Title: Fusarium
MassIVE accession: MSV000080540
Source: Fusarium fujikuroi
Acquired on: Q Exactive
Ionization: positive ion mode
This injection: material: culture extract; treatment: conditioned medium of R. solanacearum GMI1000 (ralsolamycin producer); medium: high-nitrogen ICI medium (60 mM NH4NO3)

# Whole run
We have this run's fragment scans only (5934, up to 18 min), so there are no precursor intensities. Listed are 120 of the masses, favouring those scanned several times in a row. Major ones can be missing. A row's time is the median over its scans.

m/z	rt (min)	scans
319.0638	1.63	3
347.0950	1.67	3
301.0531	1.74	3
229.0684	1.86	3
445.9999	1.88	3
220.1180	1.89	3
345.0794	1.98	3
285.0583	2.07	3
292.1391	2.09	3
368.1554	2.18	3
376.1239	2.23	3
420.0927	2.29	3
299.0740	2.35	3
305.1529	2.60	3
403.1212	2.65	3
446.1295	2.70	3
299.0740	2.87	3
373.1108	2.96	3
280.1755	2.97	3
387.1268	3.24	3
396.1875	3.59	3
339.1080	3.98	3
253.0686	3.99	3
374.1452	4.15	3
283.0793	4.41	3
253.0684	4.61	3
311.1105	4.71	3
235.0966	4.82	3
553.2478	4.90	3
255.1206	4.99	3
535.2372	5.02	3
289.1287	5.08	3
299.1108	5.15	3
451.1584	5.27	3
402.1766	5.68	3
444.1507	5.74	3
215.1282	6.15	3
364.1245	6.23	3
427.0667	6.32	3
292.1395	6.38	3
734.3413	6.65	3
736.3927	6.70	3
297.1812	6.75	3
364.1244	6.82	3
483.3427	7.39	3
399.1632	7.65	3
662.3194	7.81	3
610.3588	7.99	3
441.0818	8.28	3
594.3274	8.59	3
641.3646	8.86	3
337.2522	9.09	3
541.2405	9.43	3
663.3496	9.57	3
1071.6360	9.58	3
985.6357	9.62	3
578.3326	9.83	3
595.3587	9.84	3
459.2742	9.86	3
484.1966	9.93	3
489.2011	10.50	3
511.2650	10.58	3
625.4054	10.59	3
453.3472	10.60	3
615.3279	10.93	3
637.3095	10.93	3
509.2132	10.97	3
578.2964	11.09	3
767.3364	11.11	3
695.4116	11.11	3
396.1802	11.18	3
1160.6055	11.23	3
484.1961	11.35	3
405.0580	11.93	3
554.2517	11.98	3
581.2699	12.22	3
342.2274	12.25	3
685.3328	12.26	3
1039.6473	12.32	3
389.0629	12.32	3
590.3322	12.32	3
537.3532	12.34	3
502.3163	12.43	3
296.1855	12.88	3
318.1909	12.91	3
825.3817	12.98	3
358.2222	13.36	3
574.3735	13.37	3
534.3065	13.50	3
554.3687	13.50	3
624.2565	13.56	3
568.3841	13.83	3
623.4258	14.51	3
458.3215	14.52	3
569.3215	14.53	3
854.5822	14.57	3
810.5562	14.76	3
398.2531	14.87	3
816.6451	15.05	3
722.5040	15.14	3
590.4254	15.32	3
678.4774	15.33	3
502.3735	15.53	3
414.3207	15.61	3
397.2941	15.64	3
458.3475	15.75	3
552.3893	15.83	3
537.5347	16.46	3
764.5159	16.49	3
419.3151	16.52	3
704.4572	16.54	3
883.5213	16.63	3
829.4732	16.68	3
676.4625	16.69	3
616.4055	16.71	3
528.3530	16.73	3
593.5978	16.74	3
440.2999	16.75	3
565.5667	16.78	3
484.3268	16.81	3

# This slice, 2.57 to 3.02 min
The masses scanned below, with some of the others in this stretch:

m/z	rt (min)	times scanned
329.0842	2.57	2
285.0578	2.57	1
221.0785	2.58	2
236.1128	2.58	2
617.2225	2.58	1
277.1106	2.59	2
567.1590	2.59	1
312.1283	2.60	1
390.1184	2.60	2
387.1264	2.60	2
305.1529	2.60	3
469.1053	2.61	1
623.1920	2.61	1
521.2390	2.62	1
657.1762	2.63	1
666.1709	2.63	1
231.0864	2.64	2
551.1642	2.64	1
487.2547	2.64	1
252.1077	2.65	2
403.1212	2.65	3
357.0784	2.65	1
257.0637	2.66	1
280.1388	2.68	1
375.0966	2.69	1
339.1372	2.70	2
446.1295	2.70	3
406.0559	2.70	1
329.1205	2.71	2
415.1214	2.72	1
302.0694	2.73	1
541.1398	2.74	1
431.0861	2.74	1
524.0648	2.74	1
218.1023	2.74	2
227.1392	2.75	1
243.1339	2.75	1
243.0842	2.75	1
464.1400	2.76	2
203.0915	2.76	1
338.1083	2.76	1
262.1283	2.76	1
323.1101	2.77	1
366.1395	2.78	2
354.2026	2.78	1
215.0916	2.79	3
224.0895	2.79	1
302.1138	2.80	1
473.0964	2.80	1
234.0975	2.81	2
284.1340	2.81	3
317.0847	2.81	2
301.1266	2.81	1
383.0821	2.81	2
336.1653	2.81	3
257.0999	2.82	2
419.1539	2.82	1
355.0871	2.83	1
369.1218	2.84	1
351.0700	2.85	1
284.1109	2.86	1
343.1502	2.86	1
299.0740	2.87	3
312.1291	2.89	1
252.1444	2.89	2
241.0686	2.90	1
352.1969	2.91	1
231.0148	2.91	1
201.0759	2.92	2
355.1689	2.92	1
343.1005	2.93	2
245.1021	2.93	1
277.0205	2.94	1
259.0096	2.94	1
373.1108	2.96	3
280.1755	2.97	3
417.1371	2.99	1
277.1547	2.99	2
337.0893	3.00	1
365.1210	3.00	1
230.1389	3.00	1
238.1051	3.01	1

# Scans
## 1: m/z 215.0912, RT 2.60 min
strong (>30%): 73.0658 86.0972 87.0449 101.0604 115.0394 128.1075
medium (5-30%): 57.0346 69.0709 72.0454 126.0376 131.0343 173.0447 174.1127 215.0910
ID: Precursor loses C3H6 to 173.0447. Low-mass fragments fit 115.0394 C5H7O3+, 101.0604 C5H9O2+, 87.0449 C4H7O2+. No formula scored well. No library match.

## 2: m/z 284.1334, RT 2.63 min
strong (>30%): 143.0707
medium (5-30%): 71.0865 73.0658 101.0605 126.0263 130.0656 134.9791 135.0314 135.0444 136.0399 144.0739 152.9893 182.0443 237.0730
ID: Low-mass fragments fit 101.0605 C5H9O2+. Tentative formulas, best first: C10H22NO8+ 0.36. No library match.

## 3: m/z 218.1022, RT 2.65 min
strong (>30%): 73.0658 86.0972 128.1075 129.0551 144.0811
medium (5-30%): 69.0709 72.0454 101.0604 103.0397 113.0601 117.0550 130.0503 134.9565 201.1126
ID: Best ion formula, uncertain: C9H16NO5+.
Peaks:
  m/z 130.0503 C5H8NO3+ (loss of C4H8O2)
  m/z 129.0551 C6H9O3+ (loss of C3H7NO2)
  m/z 128.1075 C7H14NO+ (loss of C2H2O4)
  m/z 117.0550 C5H9O3+
  m/z 113.0601 C6H9O2+
  m/z 103.0397 C4H7O3+
  m/z 101.0604 C5H9O2+
  m/z 86.0972 C5H12N+
  m/z 73.0658 C4H9O+
  m/z 72.0454 C3H6NO+
  m/z 69.0709 C5H9+

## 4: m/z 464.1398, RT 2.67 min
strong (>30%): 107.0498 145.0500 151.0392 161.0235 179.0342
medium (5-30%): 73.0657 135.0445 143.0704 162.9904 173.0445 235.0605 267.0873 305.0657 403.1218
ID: Precursor ion composition C18H26NO13+; no structure assigned.
Peaks:
  m/z 305.0657 C15H13O7+
  m/z 267.0873 C13H15O6+
  m/z 235.0605 C12H11O5+
  m/z 179.0342 C9H7O4+
  m/z 173.0445 C7H9O5+
  m/z 161.0235 C9H5O3+
  m/z 151.0392 C8H7O3+
  m/z 145.0500 C6H9O4+
  m/z 135.0445 C8H7O2+
  m/z 107.0498 C7H7O+
  m/z 73.0657 C4H9O+

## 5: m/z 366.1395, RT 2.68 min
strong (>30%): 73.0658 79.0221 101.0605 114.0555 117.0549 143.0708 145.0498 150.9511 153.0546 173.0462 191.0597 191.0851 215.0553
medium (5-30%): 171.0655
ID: Best ion formula, uncertain: C14H24NO10+. Another ion of the same compound would help confirm this.
Peaks:
  m/z 215.0553 C9H11O6+
  m/z 171.0655 C8H11O4+
  m/z 153.0546 C8H9O3+
  m/z 145.0498 C6H9O4+
  m/z 117.0549 C5H9O3+
  m/z 114.0555 C5H8NO2+
  m/z 101.0605 C5H9O2+
  m/z 73.0658 C4H9O+

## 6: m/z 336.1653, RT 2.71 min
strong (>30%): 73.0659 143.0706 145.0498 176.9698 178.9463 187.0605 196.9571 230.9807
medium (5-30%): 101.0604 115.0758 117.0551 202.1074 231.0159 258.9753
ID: Best ion formula, uncertain: C14H26NO8+.
Peaks:
  m/z 202.1074 C9H16NO4+
  m/z 187.0605 C8H11O5+
  m/z 145.0498 C6H9O4+
  m/z 117.0551 C5H9O3+
  m/z 115.0758 C6H11O2+
  m/z 101.0604 C5H9O2+
  m/z 73.0659 C4H9O+

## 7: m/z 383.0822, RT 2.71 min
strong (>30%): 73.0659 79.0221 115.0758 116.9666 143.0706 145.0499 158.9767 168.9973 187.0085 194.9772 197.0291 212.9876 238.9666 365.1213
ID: Low-mass fragments fit 115.0758 C6H11O2+. No formula scored well. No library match.

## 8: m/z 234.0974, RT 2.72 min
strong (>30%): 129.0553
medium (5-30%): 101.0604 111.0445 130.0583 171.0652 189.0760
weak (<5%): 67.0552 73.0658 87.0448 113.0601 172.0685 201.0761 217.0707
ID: Ion C9H16NO6+, likely [M+NH4]+ of C9H12O6; structure open.
Peaks:
  m/z 189.0760 C8H13O5+ (loss of CH3NO)
  m/z 171.0652 C8H11O4+ (loss of CH5NO2)
  m/z 129.0553 C6H9O3+
  m/z 111.0445 C6H7O2+
  m/z 101.0604 C5H9O2+

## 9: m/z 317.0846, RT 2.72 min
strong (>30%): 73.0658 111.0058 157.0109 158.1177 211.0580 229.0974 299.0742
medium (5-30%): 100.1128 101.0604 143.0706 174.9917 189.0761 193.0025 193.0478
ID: Precursor loses H2O to 299.0742. Low-mass fragments fit 101.0604 C5H9O2+, 100.1128 C6H14N+. No formula scored well. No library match.

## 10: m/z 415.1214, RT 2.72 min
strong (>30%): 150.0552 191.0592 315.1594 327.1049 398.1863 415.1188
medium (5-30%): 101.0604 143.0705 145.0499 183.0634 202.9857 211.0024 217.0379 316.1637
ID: Low-mass fragments fit 101.0604 C5H9O2+. No formula scored well. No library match.

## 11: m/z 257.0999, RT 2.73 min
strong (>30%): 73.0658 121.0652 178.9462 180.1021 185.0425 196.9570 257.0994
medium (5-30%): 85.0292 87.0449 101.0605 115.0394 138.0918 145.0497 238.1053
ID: Low-mass fragments fit 138.0918 C8H12NO+, 121.0652 C8H9O+, 115.0394 C5H7O3+, 101.0605 C5H9O2+, 87.0449 C4H7O2+, 85.0292 C4H5O2+. No formula scored well. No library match.

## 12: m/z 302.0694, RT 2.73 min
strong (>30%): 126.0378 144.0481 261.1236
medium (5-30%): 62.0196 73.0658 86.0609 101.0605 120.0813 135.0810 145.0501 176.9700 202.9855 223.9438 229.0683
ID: Precursor loses C6H8O6 to 126.0378. Low-mass fragments fit 135.0810 C9H11O+, 120.0813 C8H10N+, 101.0605 C5H9O2+, 86.0609 C4H8NO+. Possible markers: 120.0813 (phenylalanine immonium). No formula scored well. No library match.

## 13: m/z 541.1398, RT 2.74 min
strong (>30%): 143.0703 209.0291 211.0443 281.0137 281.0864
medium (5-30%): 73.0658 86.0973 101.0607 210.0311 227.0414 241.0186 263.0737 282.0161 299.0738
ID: Low-mass fragments fit 101.0607 C5H9O2+, 86.0973 C5H12N+. No formula scored well. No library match.

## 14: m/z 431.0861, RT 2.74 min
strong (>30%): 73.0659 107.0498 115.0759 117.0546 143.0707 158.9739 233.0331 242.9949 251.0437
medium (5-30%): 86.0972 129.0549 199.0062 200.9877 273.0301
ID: Low-mass fragments fit 129.0549 C6H9O3+, 117.0546 C5H9O3+, 115.0759 C6H11O2+, 107.0498 C7H7O+, 86.0972 C5H12N+. Possible markers: 86.0972 (leucine or isoleucine immonium). Tentative formulas, best first: C15H19N4O9S+ 0.50. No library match.

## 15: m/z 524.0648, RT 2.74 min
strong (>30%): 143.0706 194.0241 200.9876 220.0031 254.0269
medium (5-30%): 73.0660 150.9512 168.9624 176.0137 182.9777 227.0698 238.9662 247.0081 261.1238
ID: No formula scored well. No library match.

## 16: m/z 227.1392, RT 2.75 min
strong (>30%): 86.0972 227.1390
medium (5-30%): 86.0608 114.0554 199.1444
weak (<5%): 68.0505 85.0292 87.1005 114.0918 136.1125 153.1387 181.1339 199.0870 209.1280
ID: Ion formula C11H19N2O3+; adduct and structure open. Class: Carboxylic acids and derivatives.
Peaks:
  m/z 227.1390 C11H19N2O3+ precursor
  m/z 199.1444 C10H19N2O2+ (loss of CO)
  m/z 181.1339 C10H17N2O+ (loss of CH2O2)
  m/z 153.1387 C9H17N2+ (loss of C2H2O3)
  m/z 114.0554 C5H8NO2+
  m/z 86.0972 C5H12N+
  m/z 86.0608 C4H8NO+

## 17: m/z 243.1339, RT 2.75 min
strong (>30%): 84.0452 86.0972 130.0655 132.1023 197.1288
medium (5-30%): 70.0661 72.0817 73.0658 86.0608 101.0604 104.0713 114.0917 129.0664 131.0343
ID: Ion C11H19N2O4+, likely [M+H]+ of C11H18N2O4; structure open.
Peaks:
  m/z 197.1288 C10H17N2O2+ (loss of CH2O2)
  m/z 132.1023 C6H14NO2+
  m/z 131.0343 C5H7O4+
  m/z 130.0655 C9H8N+
  m/z 129.0664 C5H9N2O2+
  m/z 114.0917 C6H12NO+
  m/z 104.0713 C4H10NO2+
  m/z 101.0604 C5H9O2+
  m/z 86.0972 C5H12N+
  m/z 86.0608 C4H8NO+
  m/z 84.0452 C4H6NO+
  m/z 73.0658 C4H9O+
  m/z 72.0817 C4H10N+
  m/z 70.0661 C4H8N+
Structure candidates for C11H18N2O4 [M+H]+, most likely first:
  0.06 PyroglutamylIsoleucine, CCC(C)C(NC(=O)C1CCC(=O)N1)C(=O)O
  0.05 3-(5-butan-2-yl-3,6-dioxopiperazin-2-yl)propanoic acid, CCC(C)C1NC(=O)C(CCC(=O)O)NC1=O
  0.04 Pyroglutamylleucine, CC(C)CC(NC(=O)C1CCC(=O)N1)C(=O)O
  0.85 not listed

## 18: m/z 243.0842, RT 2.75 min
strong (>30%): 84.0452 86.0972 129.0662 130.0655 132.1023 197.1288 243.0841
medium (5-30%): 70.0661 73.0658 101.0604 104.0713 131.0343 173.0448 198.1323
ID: Low-mass fragments fit 104.0713 C4H10NO2+, 101.0604 C5H9O2+, 84.0452 C4H6NO+, 73.0658 C4H9O+. Possible markers: 84.0452 (glutamate or glutamine fragment). No formula scored well. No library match.

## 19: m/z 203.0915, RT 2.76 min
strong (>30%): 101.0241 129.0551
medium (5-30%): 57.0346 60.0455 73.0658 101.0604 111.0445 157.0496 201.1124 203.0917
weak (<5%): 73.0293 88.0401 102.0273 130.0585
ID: Ion formula C9H15O5+; adduct and structure open.
Peaks:
  m/z 203.0917 C9H15O5+ precursor
  m/z 157.0496 C7H9O4+ (loss of C2H6O)
  m/z 129.0551 C6H9O3+ (loss of C3H6O2)
  m/z 111.0445 C6H7O2+ (loss of C3H8O3)
  m/z 101.0604 C5H9O2+
  m/z 101.0241 C4H5O3+
  m/z 73.0658 C4H9O+
  m/z 73.0293 C3H5O2+
  m/z 57.0346 C3H5O+

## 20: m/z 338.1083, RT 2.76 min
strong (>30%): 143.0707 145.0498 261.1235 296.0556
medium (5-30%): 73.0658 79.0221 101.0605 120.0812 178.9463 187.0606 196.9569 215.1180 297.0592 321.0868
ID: Best ion formula, uncertain: C12H20NO10+. Another ion of the same compound would help confirm this.

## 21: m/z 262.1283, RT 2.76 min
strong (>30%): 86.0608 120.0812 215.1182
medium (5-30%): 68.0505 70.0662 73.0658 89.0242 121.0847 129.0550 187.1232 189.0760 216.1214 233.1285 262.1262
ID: Best ion formula, uncertain: C11H20NO6+. Another ion of the same compound would help confirm this.
Peaks:
  m/z 189.0760 C8H13O5+ (loss of C3H7NO)
  m/z 129.0550 C6H9O3+
  m/z 120.0812 C8H10N+
  m/z 89.0242 C3H5O3+
  m/z 86.0608 C4H8NO+
  m/z 73.0658 C4H9O+
  m/z 70.0662 C4H8N+
  m/z 68.0505 C4H6N+

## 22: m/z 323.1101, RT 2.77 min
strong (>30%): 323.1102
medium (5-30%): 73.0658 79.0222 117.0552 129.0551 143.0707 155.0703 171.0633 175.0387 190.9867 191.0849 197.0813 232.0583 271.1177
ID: Low-mass fragments fit 129.0551 C6H9O3+, 117.0552 C5H9O3+. No formula scored well. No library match.

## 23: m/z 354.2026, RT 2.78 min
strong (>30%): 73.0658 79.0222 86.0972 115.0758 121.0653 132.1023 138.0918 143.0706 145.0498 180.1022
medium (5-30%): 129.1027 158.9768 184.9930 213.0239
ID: Low-mass fragments fit 138.0918 C8H12NO+, 132.1023 C6H14NO2+, 129.1027 C6H13N2O+, 121.0653 C8H9O+, 115.0758 C6H11O2+, 86.0972 C5H12N+. Possible markers: 86.0972 (leucine or isoleucine immonium). Tentative formulas, best first: C17H28N3O5+ 0.10. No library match.

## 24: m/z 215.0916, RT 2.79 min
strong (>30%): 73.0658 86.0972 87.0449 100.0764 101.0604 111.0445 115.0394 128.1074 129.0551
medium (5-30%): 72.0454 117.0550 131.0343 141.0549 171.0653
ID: Low-mass fragments fit 141.0549 C7H9O3+, 129.0551 C6H9O3+, 117.0550 C5H9O3+, 115.0394 C5H7O3+, 111.0445 C6H7O2+, 101.0604 C5H9O2+, 87.0449 C4H7O2+. No formula scored well. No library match.

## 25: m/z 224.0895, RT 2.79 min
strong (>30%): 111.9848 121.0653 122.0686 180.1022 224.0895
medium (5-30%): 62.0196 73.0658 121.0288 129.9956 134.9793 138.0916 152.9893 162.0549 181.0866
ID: Low-mass fragments fit 138.0916 C8H12NO+. No formula scored well. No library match.

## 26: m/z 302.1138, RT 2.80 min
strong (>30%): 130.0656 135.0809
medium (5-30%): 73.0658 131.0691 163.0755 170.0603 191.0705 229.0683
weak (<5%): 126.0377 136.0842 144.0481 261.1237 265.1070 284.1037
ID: Tentative formulas, best first: C15H16N3O4+ 0.81. The first would be C15H15N3O4 as [M+H]+. If C15H16N3O4+: fragment formulas: 284.1037 C15H14N3O3+, 191.0705 C11H11O3+, 170.0603 C11H8NO+, 163.0755 C10H11O2+, 135.0809 C9H11O+, 130.0656 C9H8N+, 73.0658 C4H9O+. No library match.

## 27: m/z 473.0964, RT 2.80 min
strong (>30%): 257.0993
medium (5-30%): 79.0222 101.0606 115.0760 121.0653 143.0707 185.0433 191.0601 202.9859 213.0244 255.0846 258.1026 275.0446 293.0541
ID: Low-mass fragments fit 121.0653 C8H9O+, 115.0760 C6H11O2+, 101.0606 C5H9O2+. No formula scored well. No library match.

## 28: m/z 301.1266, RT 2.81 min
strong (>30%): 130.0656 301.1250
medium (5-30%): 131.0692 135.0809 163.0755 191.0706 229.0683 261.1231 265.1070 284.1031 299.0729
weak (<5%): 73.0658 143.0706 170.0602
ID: Low-mass fragments fit 135.0809 C9H11O+, 130.0656 C9H8N+. Possible markers: 130.0656 (indole methylene). Tentative formulas, best first: C13H18N4NaO3+ 0.15. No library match.

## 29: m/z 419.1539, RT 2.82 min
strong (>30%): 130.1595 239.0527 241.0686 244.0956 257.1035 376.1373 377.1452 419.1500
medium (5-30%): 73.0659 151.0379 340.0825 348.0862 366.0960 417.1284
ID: Precursor loses C2H2O to 377.1452, C6H10O5 to 257.1035. Low-mass fragments fit 130.1595 C8H20N+. No formula scored well. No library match.

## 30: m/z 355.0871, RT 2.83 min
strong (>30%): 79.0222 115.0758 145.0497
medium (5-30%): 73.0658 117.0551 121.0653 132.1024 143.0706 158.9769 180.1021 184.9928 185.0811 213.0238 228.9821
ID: Low-mass fragments fit 132.1024 C6H14NO2+, 121.0653 C8H9O+, 117.0551 C5H9O3+, 115.0758 C6H11O2+. No formula scored well. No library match.

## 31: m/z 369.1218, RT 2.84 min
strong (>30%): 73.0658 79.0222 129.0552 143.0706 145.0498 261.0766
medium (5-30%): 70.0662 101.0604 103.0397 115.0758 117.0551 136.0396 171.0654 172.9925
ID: Low-mass fragments fit 129.0552 C6H9O3+, 117.0551 C5H9O3+, 115.0758 C6H11O2+, 103.0397 C4H7O3+, 101.0604 C5H9O2+. Tentative formulas, best first: C15H21N4O5S+ 0.09. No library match.

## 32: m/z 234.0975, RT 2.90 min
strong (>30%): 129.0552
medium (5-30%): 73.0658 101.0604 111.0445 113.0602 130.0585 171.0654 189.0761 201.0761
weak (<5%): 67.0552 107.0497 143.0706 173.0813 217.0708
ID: Ion C9H16NO6+, likely [M+NH4]+ of C9H12O6; structure open.
Peaks:
  m/z 189.0761 C8H13O5+ (loss of CH3NO)
  m/z 171.0654 C8H11O4+ (loss of CH5NO2)
  m/z 129.0552 C6H9O3+
  m/z 113.0602 C6H9O2+
  m/z 111.0445 C6H7O2+
  m/z 107.0497 C7H7O+
  m/z 101.0604 C5H9O2+
  m/z 73.0658 C4H9O+

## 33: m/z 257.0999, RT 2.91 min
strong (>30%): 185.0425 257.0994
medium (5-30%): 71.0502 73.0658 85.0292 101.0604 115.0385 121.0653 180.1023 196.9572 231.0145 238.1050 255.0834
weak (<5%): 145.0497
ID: Ion C10H18NaO6+, likely [M+Na]+ of C10H18O6; structure open. Another ion of the same compound would help confirm this.
Peaks:
  m/z 257.0994 C10H18NaO6+ precursor
  m/z 185.0425 C6H10NaO5+ (loss of C4H8O)
  m/z 145.0497 C6H9O4+
  m/z 121.0653 C8H9O+
  m/z 115.0385 C5H7O3+
  m/z 101.0604 C5H9O2+
  m/z 85.0292 C4H5O2+
  m/z 73.0658 C4H9O+
  m/z 71.0502 C4H7O+

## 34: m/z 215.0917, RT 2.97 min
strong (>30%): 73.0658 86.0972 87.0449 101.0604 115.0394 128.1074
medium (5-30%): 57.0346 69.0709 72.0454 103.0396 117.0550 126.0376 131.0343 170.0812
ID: Low-mass fragments fit 117.0550 C5H9O3+, 115.0394 C5H7O3+, 103.0396 C4H7O3+, 101.0604 C5H9O2+, 87.0449 C4H7O2+. No formula scored well. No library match.

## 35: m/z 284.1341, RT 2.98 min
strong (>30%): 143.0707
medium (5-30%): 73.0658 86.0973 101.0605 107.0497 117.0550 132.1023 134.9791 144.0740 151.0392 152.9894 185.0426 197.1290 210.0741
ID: Low-mass fragments fit 132.1023 C6H14NO2+, 117.0550 C5H9O3+, 107.0497 C7H7O+, 101.0605 C5H9O2+, 86.0973 C5H12N+. Tentative formulas, best first: C10H22NO8+ 0.31. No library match.

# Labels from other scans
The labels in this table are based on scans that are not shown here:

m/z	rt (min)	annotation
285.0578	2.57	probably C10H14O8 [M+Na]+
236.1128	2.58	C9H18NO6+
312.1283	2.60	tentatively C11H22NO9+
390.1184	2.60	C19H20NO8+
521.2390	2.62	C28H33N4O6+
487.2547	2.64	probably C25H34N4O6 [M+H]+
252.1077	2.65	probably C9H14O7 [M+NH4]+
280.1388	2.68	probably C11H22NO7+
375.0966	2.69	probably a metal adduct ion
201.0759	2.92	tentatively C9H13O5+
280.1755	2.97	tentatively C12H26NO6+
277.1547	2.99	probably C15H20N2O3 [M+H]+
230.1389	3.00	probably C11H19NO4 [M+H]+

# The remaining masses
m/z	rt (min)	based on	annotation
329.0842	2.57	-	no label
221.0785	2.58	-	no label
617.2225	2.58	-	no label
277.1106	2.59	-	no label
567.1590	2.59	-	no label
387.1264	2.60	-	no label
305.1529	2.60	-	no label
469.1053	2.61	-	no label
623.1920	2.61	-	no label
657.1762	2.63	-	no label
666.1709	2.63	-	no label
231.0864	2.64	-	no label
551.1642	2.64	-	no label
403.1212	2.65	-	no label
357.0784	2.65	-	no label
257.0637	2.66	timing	probably [M+Na]+ of the molecule that gives 252.1077 (C9H14O7)
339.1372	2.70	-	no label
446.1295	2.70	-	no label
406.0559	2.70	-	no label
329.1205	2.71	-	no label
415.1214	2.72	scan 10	no label
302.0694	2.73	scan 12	no label
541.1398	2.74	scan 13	no label
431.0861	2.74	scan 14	no label
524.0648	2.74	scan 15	no label
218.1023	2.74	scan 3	tentatively C9H16NO5+
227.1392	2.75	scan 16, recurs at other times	C11H19N2O3+ (perhaps background, or a peak's tail)
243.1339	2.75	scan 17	probably C11H18N2O4 [M+H]+
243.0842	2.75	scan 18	no label
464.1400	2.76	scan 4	C18H26NO13+
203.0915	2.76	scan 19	C9H15O5+
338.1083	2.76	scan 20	tentatively C12H20NO10+
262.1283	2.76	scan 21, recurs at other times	tentatively C11H20NO6+ (perhaps background, or a peak's tail)
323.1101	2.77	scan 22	no label
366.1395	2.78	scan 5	tentatively C14H24NO10+
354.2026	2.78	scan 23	no label
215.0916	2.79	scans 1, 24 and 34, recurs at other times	no label (perhaps background, or a peak's tail)
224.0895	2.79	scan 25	no label
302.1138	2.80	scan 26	no label
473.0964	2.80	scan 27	no label
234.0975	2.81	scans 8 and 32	probably C9H12O6 [M+NH4]+
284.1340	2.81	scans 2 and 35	no label
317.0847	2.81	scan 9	no label
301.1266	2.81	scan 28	no label
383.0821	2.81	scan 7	no label
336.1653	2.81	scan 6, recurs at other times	tentatively C14H26NO8+ (perhaps background, or a peak's tail)
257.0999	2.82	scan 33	probably C10H18O6 [M+Na]+
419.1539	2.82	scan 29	no label
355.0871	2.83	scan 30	no label
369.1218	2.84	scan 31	no label
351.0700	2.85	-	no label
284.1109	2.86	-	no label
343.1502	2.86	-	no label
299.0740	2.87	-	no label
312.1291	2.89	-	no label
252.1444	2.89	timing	probably [M+NH4]+ of the molecule that gives 257.0999 (C10H18O6)
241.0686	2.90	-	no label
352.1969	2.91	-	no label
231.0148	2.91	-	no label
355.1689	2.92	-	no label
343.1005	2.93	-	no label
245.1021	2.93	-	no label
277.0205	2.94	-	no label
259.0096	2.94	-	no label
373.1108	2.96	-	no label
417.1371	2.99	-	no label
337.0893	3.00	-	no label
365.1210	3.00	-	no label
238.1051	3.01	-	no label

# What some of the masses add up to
- At 2.65 min, 2 masses probably come from one molecule, C9H14O7: 252.1077 [M+NH4]+ and 257.0637 [M+Na]+.
- At 2.82 min, 2 masses probably come from one molecule, C10H18O6: 257.0999 [M+Na]+ and 252.1444 [M+NH4]+.